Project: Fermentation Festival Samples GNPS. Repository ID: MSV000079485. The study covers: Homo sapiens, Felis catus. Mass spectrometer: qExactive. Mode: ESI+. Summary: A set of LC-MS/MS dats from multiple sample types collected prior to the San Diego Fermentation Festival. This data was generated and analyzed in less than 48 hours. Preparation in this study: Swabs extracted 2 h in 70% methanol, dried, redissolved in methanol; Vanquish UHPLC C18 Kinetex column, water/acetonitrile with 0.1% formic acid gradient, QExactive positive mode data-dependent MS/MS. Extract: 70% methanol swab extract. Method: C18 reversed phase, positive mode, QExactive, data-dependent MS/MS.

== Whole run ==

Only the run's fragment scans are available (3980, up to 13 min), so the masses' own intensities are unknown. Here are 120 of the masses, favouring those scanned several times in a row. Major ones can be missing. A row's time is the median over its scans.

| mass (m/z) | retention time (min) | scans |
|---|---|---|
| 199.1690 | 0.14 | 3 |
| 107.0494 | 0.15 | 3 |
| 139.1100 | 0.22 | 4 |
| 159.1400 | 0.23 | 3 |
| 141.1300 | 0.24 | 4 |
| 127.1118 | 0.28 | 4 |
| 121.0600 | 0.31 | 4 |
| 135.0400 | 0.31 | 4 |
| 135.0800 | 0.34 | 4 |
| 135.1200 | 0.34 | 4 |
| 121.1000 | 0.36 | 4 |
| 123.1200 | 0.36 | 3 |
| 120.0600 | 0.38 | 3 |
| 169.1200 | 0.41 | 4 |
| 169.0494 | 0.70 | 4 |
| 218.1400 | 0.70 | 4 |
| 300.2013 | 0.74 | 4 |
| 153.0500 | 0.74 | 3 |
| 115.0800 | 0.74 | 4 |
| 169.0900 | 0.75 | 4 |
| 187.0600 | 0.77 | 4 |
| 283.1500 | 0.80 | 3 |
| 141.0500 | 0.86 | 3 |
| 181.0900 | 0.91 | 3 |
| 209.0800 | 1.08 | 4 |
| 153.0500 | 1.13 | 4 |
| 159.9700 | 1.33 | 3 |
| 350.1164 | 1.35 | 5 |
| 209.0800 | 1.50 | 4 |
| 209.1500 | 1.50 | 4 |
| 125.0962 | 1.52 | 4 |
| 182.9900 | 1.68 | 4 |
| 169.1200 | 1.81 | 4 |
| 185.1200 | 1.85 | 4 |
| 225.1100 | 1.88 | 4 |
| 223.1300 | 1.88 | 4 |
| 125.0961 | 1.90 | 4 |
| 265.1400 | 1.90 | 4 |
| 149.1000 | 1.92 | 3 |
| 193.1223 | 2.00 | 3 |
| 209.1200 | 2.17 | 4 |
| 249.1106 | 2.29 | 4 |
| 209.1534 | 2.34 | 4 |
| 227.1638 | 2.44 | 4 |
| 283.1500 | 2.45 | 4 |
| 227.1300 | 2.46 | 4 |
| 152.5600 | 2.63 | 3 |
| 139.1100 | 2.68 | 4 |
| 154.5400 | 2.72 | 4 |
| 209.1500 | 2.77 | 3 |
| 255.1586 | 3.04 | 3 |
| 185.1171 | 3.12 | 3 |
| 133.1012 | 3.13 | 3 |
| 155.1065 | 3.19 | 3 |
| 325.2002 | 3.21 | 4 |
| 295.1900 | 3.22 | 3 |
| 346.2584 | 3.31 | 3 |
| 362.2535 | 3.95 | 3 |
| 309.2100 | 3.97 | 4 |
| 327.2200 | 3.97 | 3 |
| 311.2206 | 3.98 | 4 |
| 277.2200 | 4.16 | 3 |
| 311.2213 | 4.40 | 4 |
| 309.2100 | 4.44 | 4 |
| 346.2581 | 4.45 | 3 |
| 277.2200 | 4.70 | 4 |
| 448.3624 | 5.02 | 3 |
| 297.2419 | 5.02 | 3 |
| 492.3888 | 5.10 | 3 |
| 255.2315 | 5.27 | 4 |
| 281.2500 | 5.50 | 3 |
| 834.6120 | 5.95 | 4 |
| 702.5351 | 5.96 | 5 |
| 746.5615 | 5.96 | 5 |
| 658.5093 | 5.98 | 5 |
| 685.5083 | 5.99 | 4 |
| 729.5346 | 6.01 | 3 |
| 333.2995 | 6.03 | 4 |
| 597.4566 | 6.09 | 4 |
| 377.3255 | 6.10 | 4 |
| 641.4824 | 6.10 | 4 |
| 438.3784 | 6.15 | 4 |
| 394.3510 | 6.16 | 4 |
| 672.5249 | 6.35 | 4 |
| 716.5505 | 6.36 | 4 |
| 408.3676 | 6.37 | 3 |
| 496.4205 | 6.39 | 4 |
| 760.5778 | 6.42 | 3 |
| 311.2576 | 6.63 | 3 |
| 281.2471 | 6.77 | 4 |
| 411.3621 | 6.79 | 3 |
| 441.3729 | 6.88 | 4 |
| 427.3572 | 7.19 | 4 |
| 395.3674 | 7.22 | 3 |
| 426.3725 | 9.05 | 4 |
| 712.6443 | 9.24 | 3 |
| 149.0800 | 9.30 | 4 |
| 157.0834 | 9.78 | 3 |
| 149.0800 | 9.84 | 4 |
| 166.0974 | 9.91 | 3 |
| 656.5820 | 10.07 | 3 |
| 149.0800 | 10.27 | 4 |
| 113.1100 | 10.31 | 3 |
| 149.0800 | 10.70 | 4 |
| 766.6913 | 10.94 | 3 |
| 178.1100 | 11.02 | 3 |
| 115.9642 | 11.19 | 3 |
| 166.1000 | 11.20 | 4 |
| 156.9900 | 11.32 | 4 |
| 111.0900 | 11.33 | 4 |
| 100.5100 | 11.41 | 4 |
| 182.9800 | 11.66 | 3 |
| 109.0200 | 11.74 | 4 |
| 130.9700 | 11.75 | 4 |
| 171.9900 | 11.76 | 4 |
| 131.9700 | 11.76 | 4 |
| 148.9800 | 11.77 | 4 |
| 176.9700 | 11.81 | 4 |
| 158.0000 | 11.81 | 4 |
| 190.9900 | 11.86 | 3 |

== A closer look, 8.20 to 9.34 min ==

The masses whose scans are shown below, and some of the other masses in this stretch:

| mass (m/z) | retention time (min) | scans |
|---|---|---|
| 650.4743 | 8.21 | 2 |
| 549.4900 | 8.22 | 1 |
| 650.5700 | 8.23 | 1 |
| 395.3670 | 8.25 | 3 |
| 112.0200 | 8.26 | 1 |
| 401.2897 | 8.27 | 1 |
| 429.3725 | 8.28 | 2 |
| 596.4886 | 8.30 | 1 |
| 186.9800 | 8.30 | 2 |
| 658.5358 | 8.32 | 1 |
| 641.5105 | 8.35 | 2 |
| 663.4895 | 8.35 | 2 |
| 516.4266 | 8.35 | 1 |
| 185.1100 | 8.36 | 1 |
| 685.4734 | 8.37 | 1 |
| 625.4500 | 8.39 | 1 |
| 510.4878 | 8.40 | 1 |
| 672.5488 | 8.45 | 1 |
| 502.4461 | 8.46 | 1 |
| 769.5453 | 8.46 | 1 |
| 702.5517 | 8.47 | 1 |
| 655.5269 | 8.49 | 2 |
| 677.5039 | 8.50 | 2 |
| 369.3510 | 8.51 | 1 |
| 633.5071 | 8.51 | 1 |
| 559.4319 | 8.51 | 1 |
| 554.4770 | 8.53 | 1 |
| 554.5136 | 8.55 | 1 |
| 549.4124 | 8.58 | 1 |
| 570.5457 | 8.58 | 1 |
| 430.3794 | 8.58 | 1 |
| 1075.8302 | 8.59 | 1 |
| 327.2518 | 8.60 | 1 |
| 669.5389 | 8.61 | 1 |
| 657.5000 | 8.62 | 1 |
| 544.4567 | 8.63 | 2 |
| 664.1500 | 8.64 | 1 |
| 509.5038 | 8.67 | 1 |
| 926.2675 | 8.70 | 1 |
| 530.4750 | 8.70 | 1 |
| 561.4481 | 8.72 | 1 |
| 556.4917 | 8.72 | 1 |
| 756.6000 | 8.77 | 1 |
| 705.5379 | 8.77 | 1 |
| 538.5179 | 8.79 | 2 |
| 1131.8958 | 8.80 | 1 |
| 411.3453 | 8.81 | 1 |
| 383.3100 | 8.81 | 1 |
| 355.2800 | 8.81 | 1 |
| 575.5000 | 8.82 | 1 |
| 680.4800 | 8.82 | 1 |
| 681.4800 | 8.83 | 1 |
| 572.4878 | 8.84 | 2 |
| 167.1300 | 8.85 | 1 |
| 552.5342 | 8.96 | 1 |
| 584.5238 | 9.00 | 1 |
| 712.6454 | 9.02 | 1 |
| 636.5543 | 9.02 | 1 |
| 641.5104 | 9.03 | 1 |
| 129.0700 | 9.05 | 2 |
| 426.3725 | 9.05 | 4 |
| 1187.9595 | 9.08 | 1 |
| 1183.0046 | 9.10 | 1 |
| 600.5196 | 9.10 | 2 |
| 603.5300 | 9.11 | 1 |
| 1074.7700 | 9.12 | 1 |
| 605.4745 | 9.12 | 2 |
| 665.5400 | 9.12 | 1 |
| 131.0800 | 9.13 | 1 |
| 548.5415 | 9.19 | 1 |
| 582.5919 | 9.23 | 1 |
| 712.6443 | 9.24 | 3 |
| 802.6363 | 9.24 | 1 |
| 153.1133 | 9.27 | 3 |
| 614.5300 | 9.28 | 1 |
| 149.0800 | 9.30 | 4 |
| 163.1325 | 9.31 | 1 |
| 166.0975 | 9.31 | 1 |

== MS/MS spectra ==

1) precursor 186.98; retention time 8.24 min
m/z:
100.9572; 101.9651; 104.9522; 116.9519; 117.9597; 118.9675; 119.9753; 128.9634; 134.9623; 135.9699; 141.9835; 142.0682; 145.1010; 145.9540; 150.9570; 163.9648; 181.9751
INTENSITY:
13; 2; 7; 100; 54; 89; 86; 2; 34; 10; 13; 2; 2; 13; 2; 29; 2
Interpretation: Likely inorganic or metal-containing ion.

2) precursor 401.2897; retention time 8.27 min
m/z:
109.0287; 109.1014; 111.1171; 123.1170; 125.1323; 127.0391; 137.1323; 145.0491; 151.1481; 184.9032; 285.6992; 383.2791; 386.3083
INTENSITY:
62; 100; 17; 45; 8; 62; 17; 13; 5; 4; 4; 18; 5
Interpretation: By mass alone: 151.1481 C11H19+, 137.1323 C10H17+, 127.0391 C6H7O3+, 125.1323 C9H17+, 123.1170 C9H15+, 111.1171 C8H15+, 109.1014 C8H13+, 109.0287 C6H5O2+. No formula scored well. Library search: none.

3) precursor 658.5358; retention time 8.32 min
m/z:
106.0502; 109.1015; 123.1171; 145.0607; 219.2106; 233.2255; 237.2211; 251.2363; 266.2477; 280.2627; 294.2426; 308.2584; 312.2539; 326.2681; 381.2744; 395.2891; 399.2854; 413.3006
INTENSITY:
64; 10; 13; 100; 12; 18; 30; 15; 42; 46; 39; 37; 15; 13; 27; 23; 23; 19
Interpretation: By mass alone: 145.0607 C5H9N2O3+, 123.1171 C9H15+, 109.1015 C8H13+, 106.0502 C3H8NO3+. No formula scored well. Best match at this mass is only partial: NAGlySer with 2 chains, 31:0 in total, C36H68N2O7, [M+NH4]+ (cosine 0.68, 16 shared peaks).

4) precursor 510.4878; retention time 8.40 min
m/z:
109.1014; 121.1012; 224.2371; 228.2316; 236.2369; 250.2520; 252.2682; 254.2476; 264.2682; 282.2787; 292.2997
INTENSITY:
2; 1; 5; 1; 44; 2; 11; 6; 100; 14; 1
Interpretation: Cer 32:1;O2, C32H63NO3, [M+H]+; ceramide by its class-specific fragments.
Assigned peaks: 224.2371 C15H30N+; 236.2369 C16H30N+; 252.2682 C17H34N+; 254.2476 C16H32NO+; 264.2682 C18H34N+; 282.2787 C18H36NO+

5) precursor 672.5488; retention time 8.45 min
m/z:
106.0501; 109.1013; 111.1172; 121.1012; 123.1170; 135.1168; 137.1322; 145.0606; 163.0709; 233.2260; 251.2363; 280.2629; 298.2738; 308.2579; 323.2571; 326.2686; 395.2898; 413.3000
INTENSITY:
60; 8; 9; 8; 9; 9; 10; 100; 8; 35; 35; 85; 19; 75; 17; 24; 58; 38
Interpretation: Level 3: C37H70N2O7 | [M+NH4]+ | NAGlySer with 2 chains, 32:0 in total or isomer.
Assigned peaks: 106.0501 C3H8NO3+; 109.1013 C8H13+; 135.1168 C10H15+; 137.1322 C10H17+; 145.0606 C5H9N2O3+; 163.0709 C5H11N2O4+; 233.2260 C17H29+; 251.2363 C17H31O+; 280.2629 C18H34NO+; 308.2579 C19H34NO2+; 413.3000 C22H41N2O5+

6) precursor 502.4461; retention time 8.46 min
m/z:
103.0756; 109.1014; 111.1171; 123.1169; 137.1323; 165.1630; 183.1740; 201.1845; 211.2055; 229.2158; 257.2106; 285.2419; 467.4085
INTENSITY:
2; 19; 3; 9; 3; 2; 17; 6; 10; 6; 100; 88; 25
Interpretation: The fragments point to diacylglycerol: DG 12:0_14:0, C29H56O5, [M+NH4]+.
Assigned peaks: 109.1014 C8H13+; 123.1169 C9H15+; 183.1740 C12H23O+; 201.1845 C12H25O2+; 211.2055 C14H27O+; 229.2158 C14H29O2+; 257.2106 C15H29O3+; 285.2419 C17H33O3+; 467.4085 C29H55O4+

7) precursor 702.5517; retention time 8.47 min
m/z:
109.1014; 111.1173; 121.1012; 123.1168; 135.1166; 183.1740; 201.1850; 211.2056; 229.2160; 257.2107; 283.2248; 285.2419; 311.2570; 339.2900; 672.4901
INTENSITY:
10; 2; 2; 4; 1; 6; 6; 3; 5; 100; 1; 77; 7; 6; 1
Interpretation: By mass alone: 109.1014 C8H13+. No formula scored well. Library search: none.

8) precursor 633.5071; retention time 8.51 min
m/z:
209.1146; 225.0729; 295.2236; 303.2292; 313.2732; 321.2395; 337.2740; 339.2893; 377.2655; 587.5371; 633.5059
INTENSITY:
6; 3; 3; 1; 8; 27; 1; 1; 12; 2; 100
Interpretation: No formula scored well. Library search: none.

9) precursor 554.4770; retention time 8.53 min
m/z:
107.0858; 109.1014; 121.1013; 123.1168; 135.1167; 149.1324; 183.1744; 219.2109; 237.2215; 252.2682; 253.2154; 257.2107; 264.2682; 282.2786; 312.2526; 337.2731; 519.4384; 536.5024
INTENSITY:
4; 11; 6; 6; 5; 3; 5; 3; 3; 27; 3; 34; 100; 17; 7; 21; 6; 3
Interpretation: Level 4: C33H64NO5+.
Assigned peaks: 109.1014 C8H13+; 123.1168 C9H15+; 135.1167 C10H15+; 183.1744 C12H23O+; 252.2682 C17H34N+; 257.2107 C15H29O3+; 264.2682 C18H34N+; 282.2786 C18H36NO+; 312.2526 C18H34NO3+; 337.2731 C21H37O3+; 519.4384 C33H59O4+

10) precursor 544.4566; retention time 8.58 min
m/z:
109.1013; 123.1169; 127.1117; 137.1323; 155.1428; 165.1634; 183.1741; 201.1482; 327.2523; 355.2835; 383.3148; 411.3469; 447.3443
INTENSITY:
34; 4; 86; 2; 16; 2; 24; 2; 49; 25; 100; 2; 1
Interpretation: Tentative: TG 28:0 (C31H58O6, [M+NH4]+). Only the total of carbons and double bonds is known.
Assigned peaks: 109.1013 C8H13+; 127.1117 C8H15O+; 137.1323 C10H17+; 155.1428 C10H19O+; 201.1482 C11H21O3+; 327.2523 C19H35O4+; 355.2835 C21H39O4+; 383.3148 C23H43O4+

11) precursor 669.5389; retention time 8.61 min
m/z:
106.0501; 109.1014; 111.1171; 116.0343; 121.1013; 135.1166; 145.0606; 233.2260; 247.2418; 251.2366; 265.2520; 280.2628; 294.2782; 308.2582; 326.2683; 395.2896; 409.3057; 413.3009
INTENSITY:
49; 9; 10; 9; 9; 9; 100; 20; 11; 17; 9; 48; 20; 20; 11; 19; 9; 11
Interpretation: By mass alone: 145.0606 C5H9N2O3+, 135.1166 C10H15+, 116.0343 C4H6NO3+, 111.1171 C8H15+, 109.1014 C8H13+, 106.0501 C3H8NO3+. No formula scored well. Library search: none.

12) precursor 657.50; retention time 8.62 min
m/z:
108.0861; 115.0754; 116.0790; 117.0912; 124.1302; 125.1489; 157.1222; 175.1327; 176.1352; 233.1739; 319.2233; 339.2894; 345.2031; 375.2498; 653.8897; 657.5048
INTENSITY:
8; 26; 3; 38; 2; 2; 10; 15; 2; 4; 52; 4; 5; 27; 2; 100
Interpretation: By mass alone: 117.0912 C6H13O2+, 115.0754 C6H11O2+. No formula scored well. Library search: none.

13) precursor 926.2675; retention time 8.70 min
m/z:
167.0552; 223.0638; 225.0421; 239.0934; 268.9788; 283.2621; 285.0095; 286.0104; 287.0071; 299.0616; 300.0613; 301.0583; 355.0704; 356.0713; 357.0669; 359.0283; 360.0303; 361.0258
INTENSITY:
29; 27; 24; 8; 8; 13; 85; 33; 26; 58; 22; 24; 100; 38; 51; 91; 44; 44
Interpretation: Likely siloxane background ion.

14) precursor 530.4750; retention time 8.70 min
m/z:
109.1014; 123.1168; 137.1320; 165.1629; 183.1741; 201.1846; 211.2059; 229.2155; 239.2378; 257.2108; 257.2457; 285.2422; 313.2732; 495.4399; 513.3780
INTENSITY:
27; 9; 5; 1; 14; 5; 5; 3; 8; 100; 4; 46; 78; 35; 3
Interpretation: DG 28:0, C31H60O5, [M+NH4]+; diacylglycerol by its class-specific fragments.
Assigned peaks: 109.1014 C8H13+; 123.1168 C9H15+; 137.1320 C10H17+; 183.1741 C12H23O+; 201.1846 C12H25O2+; 211.2059 C14H27O+; 239.2378 C16H31O+; 257.2108 C15H29O3+; 285.2422 C17H33O3+; 313.2732 C19H37O3+; 495.4399 C31H59O4+

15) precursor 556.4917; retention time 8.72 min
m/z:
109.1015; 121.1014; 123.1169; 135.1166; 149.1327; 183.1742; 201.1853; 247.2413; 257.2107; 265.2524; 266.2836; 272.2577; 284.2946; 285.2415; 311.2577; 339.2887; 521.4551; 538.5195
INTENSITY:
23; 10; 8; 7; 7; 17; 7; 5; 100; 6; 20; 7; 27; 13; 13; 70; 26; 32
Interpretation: Formula only (level 4): ion C33H66NO5+; adduct uncertain.
Assigned peaks: 109.1015 C8H13+; 123.1169 C9H15+; 135.1166 C10H15+; 149.1327 C11H17+; 183.1742 C12H23O+; 201.1853 C12H25O2+; 247.2413 C18H31+; 257.2107 C15H29O3+; 265.2524 C18H33O+; 266.2836 C18H36N+; 272.2577 C16H34NO2+; 284.2946 C18H38NO+; 285.2415 C17H33O3+; 311.2577 C19H35O3+; 339.2887 C21H39O3+; 521.4551 C33H61O4+

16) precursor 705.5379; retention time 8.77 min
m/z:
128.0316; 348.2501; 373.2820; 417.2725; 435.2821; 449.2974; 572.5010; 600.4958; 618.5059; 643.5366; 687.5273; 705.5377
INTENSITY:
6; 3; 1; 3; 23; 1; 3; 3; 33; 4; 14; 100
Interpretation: No formula scored well. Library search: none.

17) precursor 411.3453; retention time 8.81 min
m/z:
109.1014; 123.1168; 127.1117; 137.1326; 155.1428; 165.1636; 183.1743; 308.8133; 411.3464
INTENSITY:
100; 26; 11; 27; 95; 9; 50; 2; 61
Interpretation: By mass alone: 165.1636 C12H21+, 137.1326 C10H17+, 127.1117 C8H15O+, 123.1168 C9H15+, 109.1014 C8H13+. No formula scored well. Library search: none.

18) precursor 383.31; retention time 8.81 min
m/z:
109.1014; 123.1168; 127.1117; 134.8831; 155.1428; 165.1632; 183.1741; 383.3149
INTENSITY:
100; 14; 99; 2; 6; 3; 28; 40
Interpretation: By mass alone: 127.1117 C8H15O+, 123.1168 C9H15+, 109.1014 C8H13+. No formula scored well. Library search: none.

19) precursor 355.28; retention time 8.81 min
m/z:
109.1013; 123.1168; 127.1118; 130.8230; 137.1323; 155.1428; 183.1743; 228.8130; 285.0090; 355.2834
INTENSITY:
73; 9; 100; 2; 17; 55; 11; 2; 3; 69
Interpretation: By mass alone: 137.1323 C10H17+, 127.1118 C8H15O+, 123.1168 C9H15+, 109.1013 C8H13+. No formula scored well. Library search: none.

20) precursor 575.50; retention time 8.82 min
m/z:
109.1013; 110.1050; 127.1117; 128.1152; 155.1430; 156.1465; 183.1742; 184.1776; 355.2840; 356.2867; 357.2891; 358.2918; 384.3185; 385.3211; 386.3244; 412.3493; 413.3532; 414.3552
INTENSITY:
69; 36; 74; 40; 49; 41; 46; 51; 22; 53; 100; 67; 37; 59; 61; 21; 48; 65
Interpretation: By mass alone: 155.1430 C10H19O+, 127.1117 C8H15O+, 109.1013 C8H13+. No formula scored well. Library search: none.

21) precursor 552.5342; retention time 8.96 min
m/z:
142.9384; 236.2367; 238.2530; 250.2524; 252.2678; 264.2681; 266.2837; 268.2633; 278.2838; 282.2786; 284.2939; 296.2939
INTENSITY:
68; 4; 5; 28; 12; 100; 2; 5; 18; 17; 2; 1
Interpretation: ceramide; Cer 18:1;O2/17:0; C35H69NO3; [M+H]+.
Assigned peaks: 236.2367 C16H30N+; 238.2530 C16H32N+; 250.2524 C17H32N+; 252.2678 C17H34N+; 264.2681 C18H34N+; 268.2633 C17H34NO+; 278.2838 C19H36N+; 282.2786 C18H36NO+

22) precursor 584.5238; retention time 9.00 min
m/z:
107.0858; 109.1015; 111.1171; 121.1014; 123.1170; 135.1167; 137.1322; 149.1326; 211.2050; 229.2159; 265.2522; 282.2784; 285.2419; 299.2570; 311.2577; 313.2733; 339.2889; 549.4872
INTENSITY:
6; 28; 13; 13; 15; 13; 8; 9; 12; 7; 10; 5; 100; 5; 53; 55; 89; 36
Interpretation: diacylglycerol; DG 32:1; C35H66O5; [M+NH4]+.
Assigned peaks: 107.0858 C8H11+; 109.1015 C8H13+; 111.1171 C8H15+; 123.1170 C9H15+; 135.1167 C10H15+; 137.1322 C10H17+; 149.1326 C11H17+; 211.2050 C14H27O+; 229.2159 C14H29O2+; 265.2522 C18H33O+; 282.2784 C18H36NO+; 285.2419 C17H33O3+; 299.2570 C18H35O3+; 311.2577 C19H35O3+; 313.2733 C19H37O3+; 339.2889 C21H39O3+; 549.4872 C35H65O4+

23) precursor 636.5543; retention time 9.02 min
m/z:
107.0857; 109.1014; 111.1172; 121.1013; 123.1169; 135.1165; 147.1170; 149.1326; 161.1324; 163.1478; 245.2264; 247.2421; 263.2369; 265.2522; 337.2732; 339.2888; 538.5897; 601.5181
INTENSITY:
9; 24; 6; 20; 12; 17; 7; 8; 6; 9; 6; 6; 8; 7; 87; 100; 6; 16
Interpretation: diacylglycerol; DG 18:1_18:2; C39H70O5; [M+NH4]+.
Assigned peaks: 107.0857 C8H11+; 109.1014 C8H13+; 111.1172 C8H15+; 123.1169 C9H15+; 135.1165 C10H15+; 147.1170 C11H15+; 149.1326 C11H17+; 161.1324 C12H17+; 163.1478 C12H19+; 245.2264 C18H29+; 247.2421 C18H31+; 263.2369 C18H31O+; 265.2522 C18H33O+; 337.2732 C21H37O3+; 339.2888 C21H39O3+; 601.5181 C39H69O4+

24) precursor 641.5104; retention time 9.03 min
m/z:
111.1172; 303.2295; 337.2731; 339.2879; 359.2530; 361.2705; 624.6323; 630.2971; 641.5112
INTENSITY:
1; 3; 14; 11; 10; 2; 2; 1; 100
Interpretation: Comes out with scan 23, and together they fit one molecule, C39H70O5, as [M+NH4]+ there and [M+Na]+ here. Without that clue: By mass alone: 111.1172 C8H15+. No formula scored well. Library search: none.

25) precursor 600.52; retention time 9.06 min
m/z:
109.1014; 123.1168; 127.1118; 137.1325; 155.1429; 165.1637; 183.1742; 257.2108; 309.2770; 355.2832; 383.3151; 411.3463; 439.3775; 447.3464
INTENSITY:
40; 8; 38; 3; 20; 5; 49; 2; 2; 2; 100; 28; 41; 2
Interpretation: Lipid: TG 32:0 (C35H66O6, [M+NH4]+).
Assigned peaks: 109.1014 C8H13+; 123.1168 C9H15+; 127.1118 C8H15O+; 155.1429 C10H19O+; 165.1637 C12H21+; 183.1742 C12H23O+; 383.3151 C23H43O4+; 411.3463 C25H47O4+; 439.3775 C27H51O4+

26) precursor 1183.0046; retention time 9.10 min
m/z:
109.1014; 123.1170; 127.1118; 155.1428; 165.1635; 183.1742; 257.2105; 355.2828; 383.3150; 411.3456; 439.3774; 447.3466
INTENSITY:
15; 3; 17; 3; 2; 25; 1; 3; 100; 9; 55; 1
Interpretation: Appears at about the same time as scan 25, and the two masses fit one molecule, C35H66O6, as [M+NH4]+ there and [2M+NH4]+ here. Without that clue: By mass alone: 127.1118 C8H15O+, 109.1014 C8H13+. No formula scored well. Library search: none.

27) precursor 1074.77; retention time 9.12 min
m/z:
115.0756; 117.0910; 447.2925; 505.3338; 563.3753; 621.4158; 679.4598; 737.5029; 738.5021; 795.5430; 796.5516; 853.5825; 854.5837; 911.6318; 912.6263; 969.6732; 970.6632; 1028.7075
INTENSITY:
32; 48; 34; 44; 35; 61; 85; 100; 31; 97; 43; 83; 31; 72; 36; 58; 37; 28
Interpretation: By mass alone: 117.0910 C6H13O2+, 115.0756 C6H11O2+. No formula scored well. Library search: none.

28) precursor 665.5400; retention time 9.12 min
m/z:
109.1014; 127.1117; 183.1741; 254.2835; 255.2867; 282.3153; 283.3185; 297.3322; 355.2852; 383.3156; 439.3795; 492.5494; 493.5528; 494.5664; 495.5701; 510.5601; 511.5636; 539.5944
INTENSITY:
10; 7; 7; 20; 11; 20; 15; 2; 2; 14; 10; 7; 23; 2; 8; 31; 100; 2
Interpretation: By mass alone: 127.1117 C8H15O+, 109.1014 C8H13+. No formula scored well. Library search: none.

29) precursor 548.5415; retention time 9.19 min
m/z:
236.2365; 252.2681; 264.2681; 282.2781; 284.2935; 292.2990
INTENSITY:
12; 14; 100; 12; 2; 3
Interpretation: ceramide; Cer 18:1;O2/18:0; C36H71NO3; [M+H-H2O]+.
Assigned peaks: 236.2365 C16H30N+; 252.2681 C17H34N+; 264.2681 C18H34N+; 282.2781 C18H36NO+

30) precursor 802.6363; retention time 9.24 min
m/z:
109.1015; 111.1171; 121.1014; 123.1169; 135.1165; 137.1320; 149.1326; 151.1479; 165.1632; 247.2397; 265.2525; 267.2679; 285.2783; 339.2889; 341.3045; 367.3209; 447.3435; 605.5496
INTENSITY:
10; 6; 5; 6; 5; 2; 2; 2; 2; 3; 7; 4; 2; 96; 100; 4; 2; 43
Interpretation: Lipid: MGDG 18:0_18:1 (C45H84O10, [M+NH4]+).
Assigned peaks: 109.1015 C8H13+; 111.1171 C8H15+; 123.1169 C9H15+; 135.1165 C10H15+; 265.2525 C18H33O+; 267.2679 C18H35O+; 339.2889 C21H39O3+; 341.3045 C21H41O3+; 605.5496 C39H73O4+

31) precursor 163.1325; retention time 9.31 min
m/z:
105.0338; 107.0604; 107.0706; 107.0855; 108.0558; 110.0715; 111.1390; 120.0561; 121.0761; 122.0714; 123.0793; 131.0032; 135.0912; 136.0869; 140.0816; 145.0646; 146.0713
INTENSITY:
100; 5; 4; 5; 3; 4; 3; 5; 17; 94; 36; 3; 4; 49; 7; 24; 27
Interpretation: No formula scored well. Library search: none.

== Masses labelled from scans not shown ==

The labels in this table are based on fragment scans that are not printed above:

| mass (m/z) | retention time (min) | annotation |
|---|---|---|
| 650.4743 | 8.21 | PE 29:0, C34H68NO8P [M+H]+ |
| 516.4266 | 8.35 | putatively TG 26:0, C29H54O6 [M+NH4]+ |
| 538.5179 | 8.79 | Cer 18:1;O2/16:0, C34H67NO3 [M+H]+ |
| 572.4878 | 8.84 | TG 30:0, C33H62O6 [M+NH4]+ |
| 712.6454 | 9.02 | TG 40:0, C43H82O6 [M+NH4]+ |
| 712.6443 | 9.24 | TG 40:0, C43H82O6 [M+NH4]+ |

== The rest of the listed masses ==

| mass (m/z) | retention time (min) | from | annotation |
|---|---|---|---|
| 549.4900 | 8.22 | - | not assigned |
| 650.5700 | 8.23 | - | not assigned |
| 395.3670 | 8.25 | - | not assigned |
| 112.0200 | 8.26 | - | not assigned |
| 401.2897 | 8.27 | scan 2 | not assigned |
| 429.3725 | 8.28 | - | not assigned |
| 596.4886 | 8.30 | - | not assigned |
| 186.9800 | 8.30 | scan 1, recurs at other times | probably an inorganic or metal-containing ion (perhaps background, or a peak's tail) |
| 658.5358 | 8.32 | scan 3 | not assigned |
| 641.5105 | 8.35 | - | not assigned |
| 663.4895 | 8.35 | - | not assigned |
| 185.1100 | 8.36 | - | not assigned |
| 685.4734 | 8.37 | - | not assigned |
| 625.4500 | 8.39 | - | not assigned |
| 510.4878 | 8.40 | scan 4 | Cer 32:1;O2, C32H63NO3 [M+H]+ |
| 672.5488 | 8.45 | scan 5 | tentatively NAGlySer with 2 chains, 32:0 in total or an isomer, C37H70N2O7 [M+NH4]+ |
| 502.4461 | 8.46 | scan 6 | DG 12:0_14:0, C29H56O5 [M+NH4]+ |
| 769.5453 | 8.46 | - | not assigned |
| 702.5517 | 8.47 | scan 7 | not assigned |
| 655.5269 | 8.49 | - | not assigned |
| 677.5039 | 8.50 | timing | probably [M+Na]+ of the molecule that gives 672.5488 (tentatively NAGlySer with 2 chains, 32:0 in total or an isomer) |
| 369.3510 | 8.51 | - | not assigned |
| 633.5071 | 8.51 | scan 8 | not assigned |
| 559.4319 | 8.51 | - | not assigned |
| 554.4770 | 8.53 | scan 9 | C33H64NO5+ |
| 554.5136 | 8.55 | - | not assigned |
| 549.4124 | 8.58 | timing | probably [M+Na]+ of the molecule that gives 544.4567 (tentatively TG 28:0 or an isomer) |
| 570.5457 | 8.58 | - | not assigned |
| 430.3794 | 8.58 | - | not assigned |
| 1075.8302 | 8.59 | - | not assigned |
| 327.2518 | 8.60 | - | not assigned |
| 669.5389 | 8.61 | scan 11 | not assigned |
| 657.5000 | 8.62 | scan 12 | not assigned |
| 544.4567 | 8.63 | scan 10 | tentatively TG 28:0 or an isomer, C31H58O6 [M+NH4]+ |
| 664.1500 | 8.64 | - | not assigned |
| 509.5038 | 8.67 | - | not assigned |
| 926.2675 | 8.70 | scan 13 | probably a siloxane background ion |
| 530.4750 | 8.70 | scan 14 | DG 28:0, C31H60O5 [M+NH4]+ |
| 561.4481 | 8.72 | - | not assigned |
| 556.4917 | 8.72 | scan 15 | C33H66NO5+ |
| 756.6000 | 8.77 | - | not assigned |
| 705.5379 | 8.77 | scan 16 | not assigned |
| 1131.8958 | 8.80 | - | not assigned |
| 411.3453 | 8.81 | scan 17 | not assigned |
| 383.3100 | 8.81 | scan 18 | not assigned |
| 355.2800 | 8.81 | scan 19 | not assigned |
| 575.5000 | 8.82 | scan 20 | not assigned |
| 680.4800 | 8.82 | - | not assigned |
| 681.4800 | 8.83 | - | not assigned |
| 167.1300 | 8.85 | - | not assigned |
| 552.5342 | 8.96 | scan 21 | Cer 18:1;O2/17:0, C35H69NO3 [M+H]+ |
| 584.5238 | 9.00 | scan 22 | DG 32:1, C35H66O5 [M+NH4]+ |
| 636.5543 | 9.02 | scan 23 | DG 18:1_18:2, C39H70O5 [M+NH4]+ |
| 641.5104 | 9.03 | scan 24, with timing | probably [M+Na]+ of the molecule that gives 636.5543 (DG 18:1_18:2) |
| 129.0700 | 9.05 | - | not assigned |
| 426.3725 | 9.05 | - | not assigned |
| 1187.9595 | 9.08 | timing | probably [2M+Na]+ of the molecule that gives 600.5196 (TG 32:0) |
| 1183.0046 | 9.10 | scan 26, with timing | probably [2M+NH4]+ of the molecule that gives 600.5196 (TG 32:0) |
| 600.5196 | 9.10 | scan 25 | TG 32:0, C35H66O6 [M+NH4]+ |
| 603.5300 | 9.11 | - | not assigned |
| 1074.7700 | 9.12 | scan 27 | not assigned |
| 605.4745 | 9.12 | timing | probably [M+Na]+ of the molecule that gives 600.5196 (TG 32:0) |
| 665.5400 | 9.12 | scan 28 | not assigned |
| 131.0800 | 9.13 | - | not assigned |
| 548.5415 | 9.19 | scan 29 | Cer 18:1;O2/18:0, C36H71NO3 [M+H-H2O]+ |
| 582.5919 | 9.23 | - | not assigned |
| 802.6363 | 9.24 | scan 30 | MGDG 18:0_18:1, C45H84O10 [M+NH4]+ |
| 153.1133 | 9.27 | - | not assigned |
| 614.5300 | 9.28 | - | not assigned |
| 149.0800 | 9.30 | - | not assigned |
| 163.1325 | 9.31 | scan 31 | not assigned |
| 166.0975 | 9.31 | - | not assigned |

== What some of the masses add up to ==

- At 8.45 min, 2 masses probably come from one molecule, tentatively NAGlySer with 2 chains, 32:0 in total or an isomer (C37H70N2O7): 672.5488 [M+NH4]+ and 677.5039 [M+Na]+.
- At 8.63 min, 2 masses probably come from one molecule, tentatively TG 28:0 or an isomer (C31H58O6): 544.4567 [M+NH4]+ and 549.4124 [M+Na]+.
- At 9.02 min, 2 masses probably come from one molecule, DG 18:1_18:2 (C39H70O5): 636.5543 [M+NH4]+ and 641.5104 [M+Na]+.
- At 9.10 min, 4 masses probably come from one molecule, TG 32:0 (C35H66O6): 600.5196 [M+NH4]+, 605.4745 [M+Na]+, 1187.9595 [2M+Na]+ and 1183.0046 [2M+NH4]+.